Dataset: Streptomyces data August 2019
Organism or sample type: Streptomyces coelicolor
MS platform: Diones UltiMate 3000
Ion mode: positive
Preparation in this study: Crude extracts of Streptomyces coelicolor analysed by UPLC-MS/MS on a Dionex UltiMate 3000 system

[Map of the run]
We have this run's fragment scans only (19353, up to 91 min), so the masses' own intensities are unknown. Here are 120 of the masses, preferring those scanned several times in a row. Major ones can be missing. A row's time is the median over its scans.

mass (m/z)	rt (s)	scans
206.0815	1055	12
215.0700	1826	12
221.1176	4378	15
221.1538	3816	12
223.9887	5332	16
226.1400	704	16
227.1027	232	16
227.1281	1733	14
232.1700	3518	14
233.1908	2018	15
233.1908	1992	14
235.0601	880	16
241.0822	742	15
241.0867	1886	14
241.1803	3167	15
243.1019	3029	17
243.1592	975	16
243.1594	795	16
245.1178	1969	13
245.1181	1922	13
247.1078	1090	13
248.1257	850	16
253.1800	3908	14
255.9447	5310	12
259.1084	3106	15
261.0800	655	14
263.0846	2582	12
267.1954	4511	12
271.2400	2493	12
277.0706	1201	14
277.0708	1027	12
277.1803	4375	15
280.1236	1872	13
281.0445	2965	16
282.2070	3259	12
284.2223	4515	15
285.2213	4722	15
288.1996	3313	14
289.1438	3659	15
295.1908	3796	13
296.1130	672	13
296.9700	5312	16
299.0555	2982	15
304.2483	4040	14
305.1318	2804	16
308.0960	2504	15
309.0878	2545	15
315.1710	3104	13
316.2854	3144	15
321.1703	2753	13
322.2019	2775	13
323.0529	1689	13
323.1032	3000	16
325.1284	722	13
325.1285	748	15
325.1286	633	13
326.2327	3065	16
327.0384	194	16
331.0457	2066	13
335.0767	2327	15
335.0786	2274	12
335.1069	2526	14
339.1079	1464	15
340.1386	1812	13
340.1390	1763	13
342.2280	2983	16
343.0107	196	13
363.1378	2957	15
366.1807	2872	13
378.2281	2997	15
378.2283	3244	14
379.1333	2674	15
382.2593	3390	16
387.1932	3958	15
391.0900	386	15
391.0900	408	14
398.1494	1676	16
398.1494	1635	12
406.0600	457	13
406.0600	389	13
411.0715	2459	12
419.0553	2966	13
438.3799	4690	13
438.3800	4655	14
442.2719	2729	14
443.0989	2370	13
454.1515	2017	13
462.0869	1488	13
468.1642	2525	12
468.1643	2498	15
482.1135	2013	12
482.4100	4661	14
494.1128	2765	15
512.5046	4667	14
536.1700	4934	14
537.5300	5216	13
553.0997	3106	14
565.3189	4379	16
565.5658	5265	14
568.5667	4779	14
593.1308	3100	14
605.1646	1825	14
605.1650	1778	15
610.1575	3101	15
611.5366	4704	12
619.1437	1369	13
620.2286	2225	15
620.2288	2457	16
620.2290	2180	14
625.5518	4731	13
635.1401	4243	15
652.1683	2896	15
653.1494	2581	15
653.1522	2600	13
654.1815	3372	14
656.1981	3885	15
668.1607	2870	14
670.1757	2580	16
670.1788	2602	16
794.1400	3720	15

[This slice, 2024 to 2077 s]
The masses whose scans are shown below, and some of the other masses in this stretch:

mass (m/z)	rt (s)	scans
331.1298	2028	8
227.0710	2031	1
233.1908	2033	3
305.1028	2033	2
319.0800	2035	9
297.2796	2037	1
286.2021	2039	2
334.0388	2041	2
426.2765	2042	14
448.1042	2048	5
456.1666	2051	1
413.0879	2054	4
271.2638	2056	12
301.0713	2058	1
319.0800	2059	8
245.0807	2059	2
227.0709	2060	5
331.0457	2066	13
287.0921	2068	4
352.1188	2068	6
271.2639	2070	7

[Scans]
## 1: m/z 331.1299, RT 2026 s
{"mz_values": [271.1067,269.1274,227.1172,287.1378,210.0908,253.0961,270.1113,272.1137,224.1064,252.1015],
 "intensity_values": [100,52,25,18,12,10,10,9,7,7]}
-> Ion C17H19N2O5+, likely [M+H]+ of C17H18N2O5; structure open. Estimated probability 0.94.
Fragment ions: 210.0908 C14H12NO+ | 224.1064 C15H14NO+ | 227.1172 C14H15N2O+ | 252.1015 C16H14NO2+ loss of CH5NO3 | 253.0961 C15H13N2O2+ loss of C2H6O3 | 269.1274 C16H17N2O2+ loss of CH2O3 | 270.1113 C16H16NO3+ loss of CH3NO2 | 271.1067 C15H15N2O3+ loss of C2H4O2 | 287.1378 C16H19N2O3+ loss of CO2

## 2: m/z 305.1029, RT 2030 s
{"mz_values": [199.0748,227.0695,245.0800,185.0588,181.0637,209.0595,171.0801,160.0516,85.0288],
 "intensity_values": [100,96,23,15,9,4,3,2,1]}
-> Ion C16H17O6+, likely [M+H]+ of C16H16O6; structure open. Estimated probability 0.86.
Fragment ions: 181.0637 C13H9O+ | 185.0588 C12H9O2+ | 199.0748 C13H11O2+ | 227.0695 C14H11O3+ loss of C2H6O3 | 245.0800 C14H13O4+ loss of C2H4O2

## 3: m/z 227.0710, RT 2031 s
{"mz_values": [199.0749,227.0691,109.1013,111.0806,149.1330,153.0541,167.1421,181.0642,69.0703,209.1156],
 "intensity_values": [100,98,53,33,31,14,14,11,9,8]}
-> Tentative composition C14H11O3+.

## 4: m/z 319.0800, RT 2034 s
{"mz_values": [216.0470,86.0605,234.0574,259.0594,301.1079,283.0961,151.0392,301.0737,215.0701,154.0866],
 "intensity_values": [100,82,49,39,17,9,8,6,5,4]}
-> Losses from the precursor: C2H4O2 to 259.0594. Small ions: 86.0605 C4H8NO+.

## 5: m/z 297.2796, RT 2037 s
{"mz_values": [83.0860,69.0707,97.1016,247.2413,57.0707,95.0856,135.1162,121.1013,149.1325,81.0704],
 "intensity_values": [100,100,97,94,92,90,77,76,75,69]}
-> A weak lead: FA 18:1 methyl ester, C19H36O2, [M+H]+. Estimated probability 0.64.
Fragment ions: 57.0707 C4H9+ | 69.0707 C5H9+ | 81.0704 C6H9+ | 83.0860 C6H11+ | 95.0856 C7H11+ | 97.1016 C7H13+ | 121.1013 C9H13+ | 135.1162 C10H15+ | 149.1325 C11H17+ | 247.2413 C18H31+

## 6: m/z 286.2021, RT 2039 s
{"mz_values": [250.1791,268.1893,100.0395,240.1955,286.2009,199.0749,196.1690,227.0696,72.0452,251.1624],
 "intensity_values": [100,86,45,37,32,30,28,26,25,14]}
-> The ion is C15H28NO4+. Estimated probability 1.00.
Fragment ions: 72.0452 C3H6NO+ | 100.0395 C4H6NO2+ | 196.1690 C12H22NO+ loss of C3H6O3 | 240.1955 C14H26NO2+ loss of CH2O2 | 250.1791 C15H24NO2+ loss of 2 H2O | 251.1624 C15H23O3+ loss of H2O + NH3 | 268.1893 C15H26NO3+ loss of H2O | 286.2009 C15H28NO4+ precursor

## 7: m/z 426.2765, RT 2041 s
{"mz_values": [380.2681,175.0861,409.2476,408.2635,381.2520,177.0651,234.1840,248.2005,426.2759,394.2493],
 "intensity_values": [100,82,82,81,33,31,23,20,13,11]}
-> The ion is C25H36N3O3+. Estimated probability 1.00.
Fragment ions: 175.0861 C10H11N2O+ | 177.0651 C9H9N2O2+ | 234.1840 C15H24NO+ | 248.2005 C16H26NO+ | 380.2681 C24H34N3O+ loss of CH2O2 | 381.2520 C24H33N2O2+ loss of CH3NO | 394.2493 C24H32N3O2+ loss of CH4O | 408.2635 C25H34N3O2+ loss of H2O | 409.2476 C25H33N2O3+ loss of NH3 | 426.2759 C25H36N3O3+ precursor

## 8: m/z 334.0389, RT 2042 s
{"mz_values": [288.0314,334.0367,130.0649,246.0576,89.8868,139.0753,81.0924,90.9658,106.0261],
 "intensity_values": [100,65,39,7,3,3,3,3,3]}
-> Losses from the precursor: CH2O2 to 288.0314. Ranked ion formulas (unconfirmed): C15H12NO6S+ 0.70. Top candidate: [M+H]+ of C15H11NO6S. If C15H12NO6S+: assigned ions: 288.0314 C14H10NO4S+, 246.0576 C13H12NO2S+, 130.0649 C9H8N+.

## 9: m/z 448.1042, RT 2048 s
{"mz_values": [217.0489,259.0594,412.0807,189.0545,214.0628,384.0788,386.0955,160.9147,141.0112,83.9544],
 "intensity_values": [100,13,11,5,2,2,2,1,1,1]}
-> Losses from the precursor: 2 H2O to 412.0807. Ranked ion formulas (unconfirmed): C19H23NNaO8S+ 0.29.

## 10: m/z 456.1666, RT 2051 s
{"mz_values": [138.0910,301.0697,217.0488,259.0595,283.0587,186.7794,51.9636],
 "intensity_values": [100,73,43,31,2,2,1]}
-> Ranked ion formulas (unconfirmed): C24H26NO8+ 0.49.

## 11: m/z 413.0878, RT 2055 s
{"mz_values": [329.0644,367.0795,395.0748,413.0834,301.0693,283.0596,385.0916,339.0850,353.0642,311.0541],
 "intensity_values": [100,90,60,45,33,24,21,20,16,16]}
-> Ion C21H17O9+, likely [M+H]+ of C21H16O9; structure open. Estimated probability 0.92.
Fragment ions: 283.0596 C16H11O5+ | 301.0693 C16H13O6+ | 311.0541 C17H11O6+ | 329.0644 C17H13O7+ loss of C4H4O2 | 339.0850 C19H15O6+ loss of C2H2O3 | 353.0642 C19H13O7+ loss of C2H4O2 | 367.0795 C20H15O7+ loss of CH2O2 | 385.0916 C20H17O8+ loss of CO | 395.0748 C21H15O8+ loss of H2O | 413.0834 C21H17O9+ precursor

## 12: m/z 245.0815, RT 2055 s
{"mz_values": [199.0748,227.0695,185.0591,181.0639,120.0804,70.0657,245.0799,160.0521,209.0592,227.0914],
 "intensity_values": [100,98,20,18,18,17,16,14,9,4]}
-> C14H13O4+ fits the precursor's mass; [M+H]+ of C14H12O4. Structure not assigned.
Fragment ions: 160.0521 C10H8O2+• | 181.0639 C13H9O+ loss of CH2O2 + H2O | 185.0591 C12H9O2+ loss of C2H4O2 | 199.0748 C13H11O2+ loss of CH2O2 | 209.0592 C14H9O2+ loss of 2 H2O | 227.0695 C14H11O3+ loss of H2O | 245.0799 C14H13O4+ precursor

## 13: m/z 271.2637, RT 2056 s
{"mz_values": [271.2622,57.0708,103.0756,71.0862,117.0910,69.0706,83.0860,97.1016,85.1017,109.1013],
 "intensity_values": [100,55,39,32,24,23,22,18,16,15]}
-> Ion C17H35O2+, likely [M+H]+ of C17H34O2; structure open. Estimated probability 0.99. Likely class: Fatty Acyls.
Fragment ions: 57.0708 C4H9+ | 69.0706 C5H9+ | 71.0862 C5H11+ | 83.0860 C6H11+ | 85.1017 C6H13+ | 97.1016 C7H13+ | 103.0756 C5H11O2+ | 109.1013 C8H13+ | 117.0910 C6H13O2+ | 271.2622 C17H35O2+ precursor
Structure candidates for C17H34O2 [M+H]+, most likely first: Methyl hexadecanoate, CCCCCCCCCCCCCCCC(=O)OC (0.38) | none of these (0.62)

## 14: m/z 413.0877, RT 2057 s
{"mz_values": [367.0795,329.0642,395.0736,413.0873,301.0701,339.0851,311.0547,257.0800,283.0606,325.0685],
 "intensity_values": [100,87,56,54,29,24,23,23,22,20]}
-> The ion is C21H17O9+. Estimated probability 1.00.
Fragment ions: 257.0800 C15H13O4+ | 283.0606 C16H11O5+ | 301.0701 C16H13O6+ | 311.0547 C17H11O6+ | 325.0685 C18H13O6+ loss of C3H4O3 | 329.0642 C17H13O7+ loss of C4H4O2 | 339.0851 C19H15O6+ loss of C2H2O3 | 367.0795 C20H15O7+ loss of CH2O2 | 395.0736 C21H15O8+ loss of H2O | 413.0873 C21H17O9+ precursor

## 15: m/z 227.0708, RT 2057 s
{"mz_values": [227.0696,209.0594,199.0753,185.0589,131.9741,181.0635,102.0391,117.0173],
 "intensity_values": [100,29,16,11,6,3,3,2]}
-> The ion is C14H11O3+. Estimated probability 1.00.
Fragment ions: 181.0635 C13H9O+ loss of CH2O2 | 185.0589 C12H9O2+ loss of C2H2O | 199.0753 C13H11O2+ loss of CO | 209.0594 C14H9O2+ loss of H2O | 227.0696 C14H11O3+ precursor

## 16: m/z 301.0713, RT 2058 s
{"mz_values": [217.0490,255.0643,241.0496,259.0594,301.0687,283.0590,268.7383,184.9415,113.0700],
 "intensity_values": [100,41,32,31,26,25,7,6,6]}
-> The ion is C16H13O6+. Estimated probability 1.00.
Fragment ions: 217.0490 C12H9O4+ loss of C4H4O2 | 241.0496 C14H9O4+ loss of C2H4O2 | 255.0643 C15H11O4+ loss of CH2O2 | 259.0594 C14H11O5+ loss of C2H2O | 283.0590 C16H11O5+ loss of H2O | 301.0687 C16H13O6+ precursor

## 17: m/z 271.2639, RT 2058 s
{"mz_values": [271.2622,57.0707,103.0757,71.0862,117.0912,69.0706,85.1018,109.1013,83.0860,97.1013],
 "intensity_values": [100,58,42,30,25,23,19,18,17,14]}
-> Ion C17H35O2+, likely [M+H]+ of C17H34O2; structure open. Estimated probability 0.99. Likely class: Fatty Acyls.
Fragment ions: 57.0707 C4H9+ | 69.0706 C5H9+ | 71.0862 C5H11+ | 83.0860 C6H11+ | 85.1018 C6H13+ | 97.1013 C7H13+ | 103.0757 C5H11O2+ | 109.1013 C8H13+ | 117.0912 C6H13O2+ | 271.2622 C17H35O2+ precursor
Structure candidates for C17H34O2 [M+H]+, most likely first: Methyl hexadecanoate, CCCCCCCCCCCCCCCC(=O)OC (0.38) | none of these (0.62)

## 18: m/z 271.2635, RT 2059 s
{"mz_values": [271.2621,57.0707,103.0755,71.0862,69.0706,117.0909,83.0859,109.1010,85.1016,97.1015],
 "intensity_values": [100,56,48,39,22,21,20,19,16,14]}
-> Ion C17H35O2+, likely [M+H]+ of C17H34O2; structure open. Estimated probability 0.98. Likely class: Fatty Acyls.
Fragment ions: 57.0707 C4H9+ | 69.0706 C5H9+ | 71.0862 C5H11+ | 83.0859 C6H11+ | 85.1016 C6H13+ | 97.1015 C7H13+ | 103.0755 C5H11O2+ | 109.1010 C8H13+ | 117.0909 C6H13O2+ | 271.2621 C17H35O2+ precursor
Structure candidates for C17H34O2 [M+H]+, most likely first: Methyl hexadecanoate, CCCCCCCCCCCCCCCC(=O)OC (0.38) | none of these (0.62)

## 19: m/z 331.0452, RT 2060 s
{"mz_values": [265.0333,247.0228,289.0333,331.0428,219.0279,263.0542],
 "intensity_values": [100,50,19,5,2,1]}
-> Precursor ion composition C16H11O8+; no structure assigned.
Fragment ions: 247.0228 C12H7O6+ loss of C4H4O2 | 265.0333 C12H9O7+ loss of C4H2O | 289.0333 C14H9O7+ loss of C2H2O | 331.0428 C16H11O8+ precursor

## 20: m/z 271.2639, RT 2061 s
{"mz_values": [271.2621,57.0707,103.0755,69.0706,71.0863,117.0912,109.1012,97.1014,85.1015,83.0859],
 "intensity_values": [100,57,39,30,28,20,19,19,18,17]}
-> Ion C17H35O2+, likely [M+H]+ of C17H34O2; structure open. Estimated probability 0.99. Likely class: Fatty Acyls.
Fragment ions: 57.0707 C4H9+ | 69.0706 C5H9+ | 71.0863 C5H11+ | 83.0859 C6H11+ | 85.1015 C6H13+ | 97.1014 C7H13+ | 103.0755 C5H11O2+ | 109.1012 C8H13+ | 117.0912 C6H13O2+ | 271.2621 C17H35O2+ precursor
Structure candidates for C17H34O2 [M+H]+, most likely first: Methyl hexadecanoate, CCCCCCCCCCCCCCCC(=O)OC (0.38) | none of these (0.62)

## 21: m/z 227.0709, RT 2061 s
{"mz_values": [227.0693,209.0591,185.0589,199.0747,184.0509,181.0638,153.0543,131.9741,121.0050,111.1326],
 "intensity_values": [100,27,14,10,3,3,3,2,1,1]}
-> The ion is C14H11O3+. Estimated probability 1.00.
Fragment ions: 181.0638 C13H9O+ loss of CH2O2 | 184.0509 C12H8O2+• | 185.0589 C12H9O2+ loss of C2H2O | 199.0747 C13H11O2+ loss of CO | 209.0591 C14H9O2+ loss of H2O | 227.0693 C14H11O3+ precursor

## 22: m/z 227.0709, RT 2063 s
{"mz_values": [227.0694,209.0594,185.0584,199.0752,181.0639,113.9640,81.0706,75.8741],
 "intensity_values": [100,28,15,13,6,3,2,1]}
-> The ion is C14H11O3+. Estimated probability 1.00.
Fragment ions: 181.0639 C13H9O+ loss of CH2O2 | 185.0584 C12H9O2+ loss of C2H2O | 199.0752 C13H11O2+ loss of CO | 209.0594 C14H9O2+ loss of H2O | 227.0694 C14H11O3+ precursor

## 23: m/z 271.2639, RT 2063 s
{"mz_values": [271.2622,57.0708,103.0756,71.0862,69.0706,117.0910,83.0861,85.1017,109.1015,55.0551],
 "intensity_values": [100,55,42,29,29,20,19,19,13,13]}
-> Ion C17H35O2+, likely [M+H]+ of C17H34O2; structure open. Estimated probability 0.98. Likely class: Fatty Acyls.
Fragment ions: 55.0551 C4H7+ | 57.0708 C4H9+ | 69.0706 C5H9+ | 71.0862 C5H11+ | 83.0861 C6H11+ | 85.1017 C6H13+ | 103.0756 C5H11O2+ | 109.1015 C8H13+ | 117.0910 C6H13O2+ | 271.2622 C17H35O2+ precursor
Structure candidates for C17H34O2 [M+H]+, most likely first: Methyl hexadecanoate, CCCCCCCCCCCCCCCC(=O)OC (0.38) | none of these (0.62)

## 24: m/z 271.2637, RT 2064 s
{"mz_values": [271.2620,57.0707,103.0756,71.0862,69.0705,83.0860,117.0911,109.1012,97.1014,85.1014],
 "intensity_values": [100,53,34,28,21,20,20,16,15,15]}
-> Ion C17H35O2+, likely [M+H]+ of C17H34O2; structure open. Estimated probability 0.98. Likely class: Fatty Acyls.
Fragment ions: 57.0707 C4H9+ | 69.0705 C5H9+ | 71.0862 C5H11+ | 83.0860 C6H11+ | 85.1014 C6H13+ | 97.1014 C7H13+ | 103.0756 C5H11O2+ | 109.1012 C8H13+ | 117.0911 C6H13O2+ | 271.2620 C17H35O2+ precursor
Structure candidates for C17H34O2 [M+H]+, most likely first: Methyl hexadecanoate, CCCCCCCCCCCCCCCC(=O)OC (0.38) | none of these (0.62)

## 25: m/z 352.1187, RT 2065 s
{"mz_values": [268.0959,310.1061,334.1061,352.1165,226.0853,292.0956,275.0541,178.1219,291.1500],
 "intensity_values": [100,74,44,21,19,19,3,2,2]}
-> Ion C20H18NO5+, likely [M+H]+ of C20H17NO5; structure open. Estimated probability 0.88.
Fragment ions: 226.0853 C14H12NO2+ | 268.0959 C16H14NO3+ loss of C4H4O2 | 292.0956 C18H14NO3+ loss of C2H4O2 | 310.1061 C18H16NO4+ loss of C2H2O | 334.1061 C20H16NO4+ loss of H2O | 352.1165 C20H18NO5+ precursor

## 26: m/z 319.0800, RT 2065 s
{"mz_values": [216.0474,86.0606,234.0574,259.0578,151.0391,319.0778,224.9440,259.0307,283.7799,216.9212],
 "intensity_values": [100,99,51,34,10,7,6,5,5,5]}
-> Losses from the precursor: C2H4O2 to 259.0578. Small ions: 86.0606 C4H8NO+.

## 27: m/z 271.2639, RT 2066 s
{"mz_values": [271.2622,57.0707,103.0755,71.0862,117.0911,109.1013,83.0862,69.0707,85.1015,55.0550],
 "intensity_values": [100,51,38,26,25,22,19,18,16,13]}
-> Ion C17H35O2+, likely [M+H]+ of C17H34O2; structure open. Estimated probability 0.99. Likely class: Fatty Acyls.
Fragment ions: 55.0550 C4H7+ | 57.0707 C4H9+ | 69.0707 C5H9+ | 71.0862 C5H11+ | 83.0862 C6H11+ | 85.1015 C6H13+ | 103.0755 C5H11O2+ | 109.1013 C8H13+ | 117.0911 C6H13O2+ | 271.2622 C17H35O2+ precursor
Structure candidates for C17H34O2 [M+H]+, most likely first: Methyl hexadecanoate, CCCCCCCCCCCCCCCC(=O)OC (0.38) | none of these (0.62)

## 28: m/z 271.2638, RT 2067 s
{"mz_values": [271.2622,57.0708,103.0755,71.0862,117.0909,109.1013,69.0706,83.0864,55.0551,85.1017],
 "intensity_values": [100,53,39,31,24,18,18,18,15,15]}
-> Ion C17H35O2+, likely [M+H]+ of C17H34O2; structure open. Estimated probability 0.99.
Fragment ions: 55.0551 C4H7+ | 57.0708 C4H9+ | 69.0706 C5H9+ | 71.0862 C5H11+ | 83.0864 C6H11+ | 85.1017 C6H13+ | 103.0755 C5H11O2+ | 109.1013 C8H13+ | 117.0909 C6H13O2+ | 271.2622 C17H35O2+ precursor
Structure candidates for C17H34O2 [M+H]+, most likely first: Methyl hexadecanoate, CCCCCCCCCCCCCCCC(=O)OC (0.38) | none of these (0.62)

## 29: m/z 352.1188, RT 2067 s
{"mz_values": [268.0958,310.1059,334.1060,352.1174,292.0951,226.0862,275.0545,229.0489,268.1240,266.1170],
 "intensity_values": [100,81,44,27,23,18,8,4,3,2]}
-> Ion C20H18NO5+, likely [M+H]+ of C20H17NO5; structure open. Estimated probability 0.88.
Fragment ions: 226.0862 C14H12NO2+ | 268.0958 C16H14NO3+ loss of C4H4O2 | 292.0951 C18H14NO3+ loss of C2H4O2 | 310.1059 C18H16NO4+ loss of C2H2O | 334.1060 C20H16NO4+ loss of H2O | 352.1174 C20H18NO5+ precursor

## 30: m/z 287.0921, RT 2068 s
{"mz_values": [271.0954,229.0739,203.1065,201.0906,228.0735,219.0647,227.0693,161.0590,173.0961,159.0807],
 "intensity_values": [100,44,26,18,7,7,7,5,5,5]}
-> Probably not a sample metabolite as such: calcium adduct ion, CaC10H19N2O5+. Estimated probability 0.67.

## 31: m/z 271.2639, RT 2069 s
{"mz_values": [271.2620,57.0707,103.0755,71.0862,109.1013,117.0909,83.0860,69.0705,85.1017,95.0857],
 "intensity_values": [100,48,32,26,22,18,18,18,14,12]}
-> Ion C17H35O2+, likely [M+H]+ of C17H34O2; structure open. Estimated probability 0.99. Likely class: Fatty Acyls.
Fragment ions: 57.0707 C4H9+ | 69.0705 C5H9+ | 71.0862 C5H11+ | 83.0860 C6H11+ | 85.1017 C6H13+ | 95.0857 C7H11+ | 103.0755 C5H11O2+ | 109.1013 C8H13+ | 117.0909 C6H13O2+ | 271.2620 C17H35O2+ precursor
Structure candidates for C17H34O2 [M+H]+, most likely first: Methyl hexadecanoate, CCCCCCCCCCCCCCCC(=O)OC (0.38) | none of these (0.62)

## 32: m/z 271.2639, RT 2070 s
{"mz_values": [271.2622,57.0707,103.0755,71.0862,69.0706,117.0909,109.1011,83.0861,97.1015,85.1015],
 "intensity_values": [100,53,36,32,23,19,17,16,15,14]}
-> Ion C17H35O2+, likely [M+H]+ of C17H34O2; structure open. Estimated probability 0.98. Likely class: Fatty Acyls.
Fragment ions: 57.0707 C4H9+ | 69.0706 C5H9+ | 71.0862 C5H11+ | 83.0861 C6H11+ | 85.1015 C6H13+ | 97.1015 C7H13+ | 103.0755 C5H11O2+ | 109.1011 C8H13+ | 117.0909 C6H13O2+ | 271.2622 C17H35O2+ precursor
Structure candidates for C17H34O2 [M+H]+, most likely first: Methyl hexadecanoate, CCCCCCCCCCCCCCCC(=O)OC (0.38) | none of these (0.62)

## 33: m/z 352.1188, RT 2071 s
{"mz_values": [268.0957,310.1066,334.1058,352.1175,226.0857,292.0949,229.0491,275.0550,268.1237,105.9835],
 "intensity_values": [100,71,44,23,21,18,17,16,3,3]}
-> Ion C20H18NO5+, likely [M+H]+ of C20H17NO5; structure open. Estimated probability 0.88.
Fragment ions: 226.0857 C14H12NO2+ | 229.0491 C13H9O4+ | 268.0957 C16H14NO3+ loss of C4H4O2 | 292.0949 C18H14NO3+ loss of C2H4O2 | 310.1066 C18H16NO4+ loss of C2H2O | 334.1058 C20H16NO4+ loss of H2O | 352.1175 C20H18NO5+ precursor

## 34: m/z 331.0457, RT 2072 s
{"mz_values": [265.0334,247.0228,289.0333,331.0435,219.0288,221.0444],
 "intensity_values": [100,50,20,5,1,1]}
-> Losses from the precursor: C2H2O to 289.0333. Ranked ion formulas (unconfirmed): C16H11O8+ 0.80; C17H15O3S2+ 0.09. If C16H11O8+: peaks explained: 289.0333 C14H9O7+, 265.0334 C12H9O7+, 247.0228 C12H7O6+.

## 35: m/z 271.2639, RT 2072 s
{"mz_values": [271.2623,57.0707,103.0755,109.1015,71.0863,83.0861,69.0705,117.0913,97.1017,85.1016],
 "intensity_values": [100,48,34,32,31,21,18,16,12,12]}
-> Ion C17H35O2+, likely [M+H]+ of C17H34O2; structure open. Estimated probability 0.97.
Fragment ions: 57.0707 C4H9+ | 69.0705 C5H9+ | 71.0863 C5H11+ | 83.0861 C6H11+ | 85.1016 C6H13+ | 97.1017 C7H13+ | 103.0755 C5H11O2+ | 109.1015 C8H13+ | 117.0913 C6H13O2+ | 271.2623 C17H35O2+ precursor
Structure candidates for C17H34O2 [M+H]+, most likely first: Methyl hexadecanoate, CCCCCCCCCCCCCCCC(=O)OC (0.38) | none of these (0.62)

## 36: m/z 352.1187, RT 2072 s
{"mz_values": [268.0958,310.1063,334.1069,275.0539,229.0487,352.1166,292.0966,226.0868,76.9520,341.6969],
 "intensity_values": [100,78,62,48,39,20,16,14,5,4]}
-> Ion C20H18NO5+, likely [M+H]+ of C20H17NO5; structure open. Estimated probability 0.87.
Fragment ions: 226.0868 C14H12NO2+ | 229.0487 C13H9O4+ | 268.0958 C16H14NO3+ loss of C4H4O2 | 292.0966 C18H14NO3+ loss of C2H4O2 | 310.1063 C18H16NO4+ loss of C2H2O | 334.1069 C20H16NO4+ loss of H2O | 352.1166 C20H18NO5+ precursor

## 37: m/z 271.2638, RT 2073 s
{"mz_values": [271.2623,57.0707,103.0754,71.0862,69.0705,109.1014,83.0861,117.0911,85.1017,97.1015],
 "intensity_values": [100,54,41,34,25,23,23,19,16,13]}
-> Ion C17H35O2+, likely [M+H]+ of C17H34O2; structure open. Estimated probability 0.99. Likely class: Fatty Acyls.
Fragment ions: 57.0707 C4H9+ | 69.0705 C5H9+ | 71.0862 C5H11+ | 83.0861 C6H11+ | 85.1017 C6H13+ | 97.1015 C7H13+ | 103.0754 C5H11O2+ | 109.1014 C8H13+ | 117.0911 C6H13O2+ | 271.2623 C17H35O2+ precursor
Structure candidates for C17H34O2 [M+H]+, most likely first: Methyl hexadecanoate, CCCCCCCCCCCCCCCC(=O)OC (0.38) | none of these (0.62)

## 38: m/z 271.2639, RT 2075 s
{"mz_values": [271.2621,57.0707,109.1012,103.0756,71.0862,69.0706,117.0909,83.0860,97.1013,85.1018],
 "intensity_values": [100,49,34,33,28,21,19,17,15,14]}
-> Ion C17H35O2+, likely [M+H]+ of C17H34O2; structure open. Estimated probability 0.98. Likely class: Fatty Acyls.
Fragment ions: 57.0707 C4H9+ | 69.0706 C5H9+ | 71.0862 C5H11+ | 83.0860 C6H11+ | 85.1018 C6H13+ | 97.1013 C7H13+ | 103.0756 C5H11O2+ | 109.1012 C8H13+ | 117.0909 C6H13O2+ | 271.2621 C17H35O2+ precursor
Structure candidates for C17H34O2 [M+H]+, most likely first: Methyl hexadecanoate, CCCCCCCCCCCCCCCC(=O)OC (0.38) | none of these (0.62)

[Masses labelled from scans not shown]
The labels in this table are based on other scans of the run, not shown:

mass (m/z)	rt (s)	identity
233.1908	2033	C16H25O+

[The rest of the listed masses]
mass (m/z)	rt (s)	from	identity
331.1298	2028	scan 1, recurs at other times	probably C17H18N2O5 [M+H]+ (perhaps background, or a peak's tail)
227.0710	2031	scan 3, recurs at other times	tentatively C14H11O3+ (perhaps background, or a peak's tail)
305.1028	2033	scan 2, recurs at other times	probably C16H16O6 [M+H]+ (perhaps background, or a peak's tail)
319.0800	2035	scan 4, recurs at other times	unassigned (perhaps background, or a peak's tail)
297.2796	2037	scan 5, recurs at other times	tentatively FA 18:1 methyl ester, C19H36O2 [M+H]+ (perhaps background, or a peak's tail)
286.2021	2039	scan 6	C15H28NO4+
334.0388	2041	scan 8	unassigned
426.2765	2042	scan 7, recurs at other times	C25H36N3O3+ (perhaps background, or a peak's tail)
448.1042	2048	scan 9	unassigned
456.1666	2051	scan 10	unassigned
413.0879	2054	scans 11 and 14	probably C21H16O9 [M+H]+
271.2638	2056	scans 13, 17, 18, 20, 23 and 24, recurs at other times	probably C17H34O2 [M+H]+ (perhaps background, or a peak's tail)
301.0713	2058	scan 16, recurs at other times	C16H13O6+ (perhaps background, or a peak's tail)
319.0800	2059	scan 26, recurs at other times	unassigned (perhaps background, or a peak's tail)
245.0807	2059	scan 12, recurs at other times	probably C14H12O4 [M+H]+ (perhaps background, or a peak's tail)
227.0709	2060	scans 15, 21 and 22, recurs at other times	C14H11O3+ (perhaps background, or a peak's tail)
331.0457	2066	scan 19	C16H11O8+
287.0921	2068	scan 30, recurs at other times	probably a calcium adduct ion (perhaps background, or a peak's tail)
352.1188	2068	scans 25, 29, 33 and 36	probably C20H17NO5 [M+H]+
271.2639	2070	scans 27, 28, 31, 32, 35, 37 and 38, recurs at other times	probably C17H34O2 [M+H]+ (perhaps background, or a peak's tail)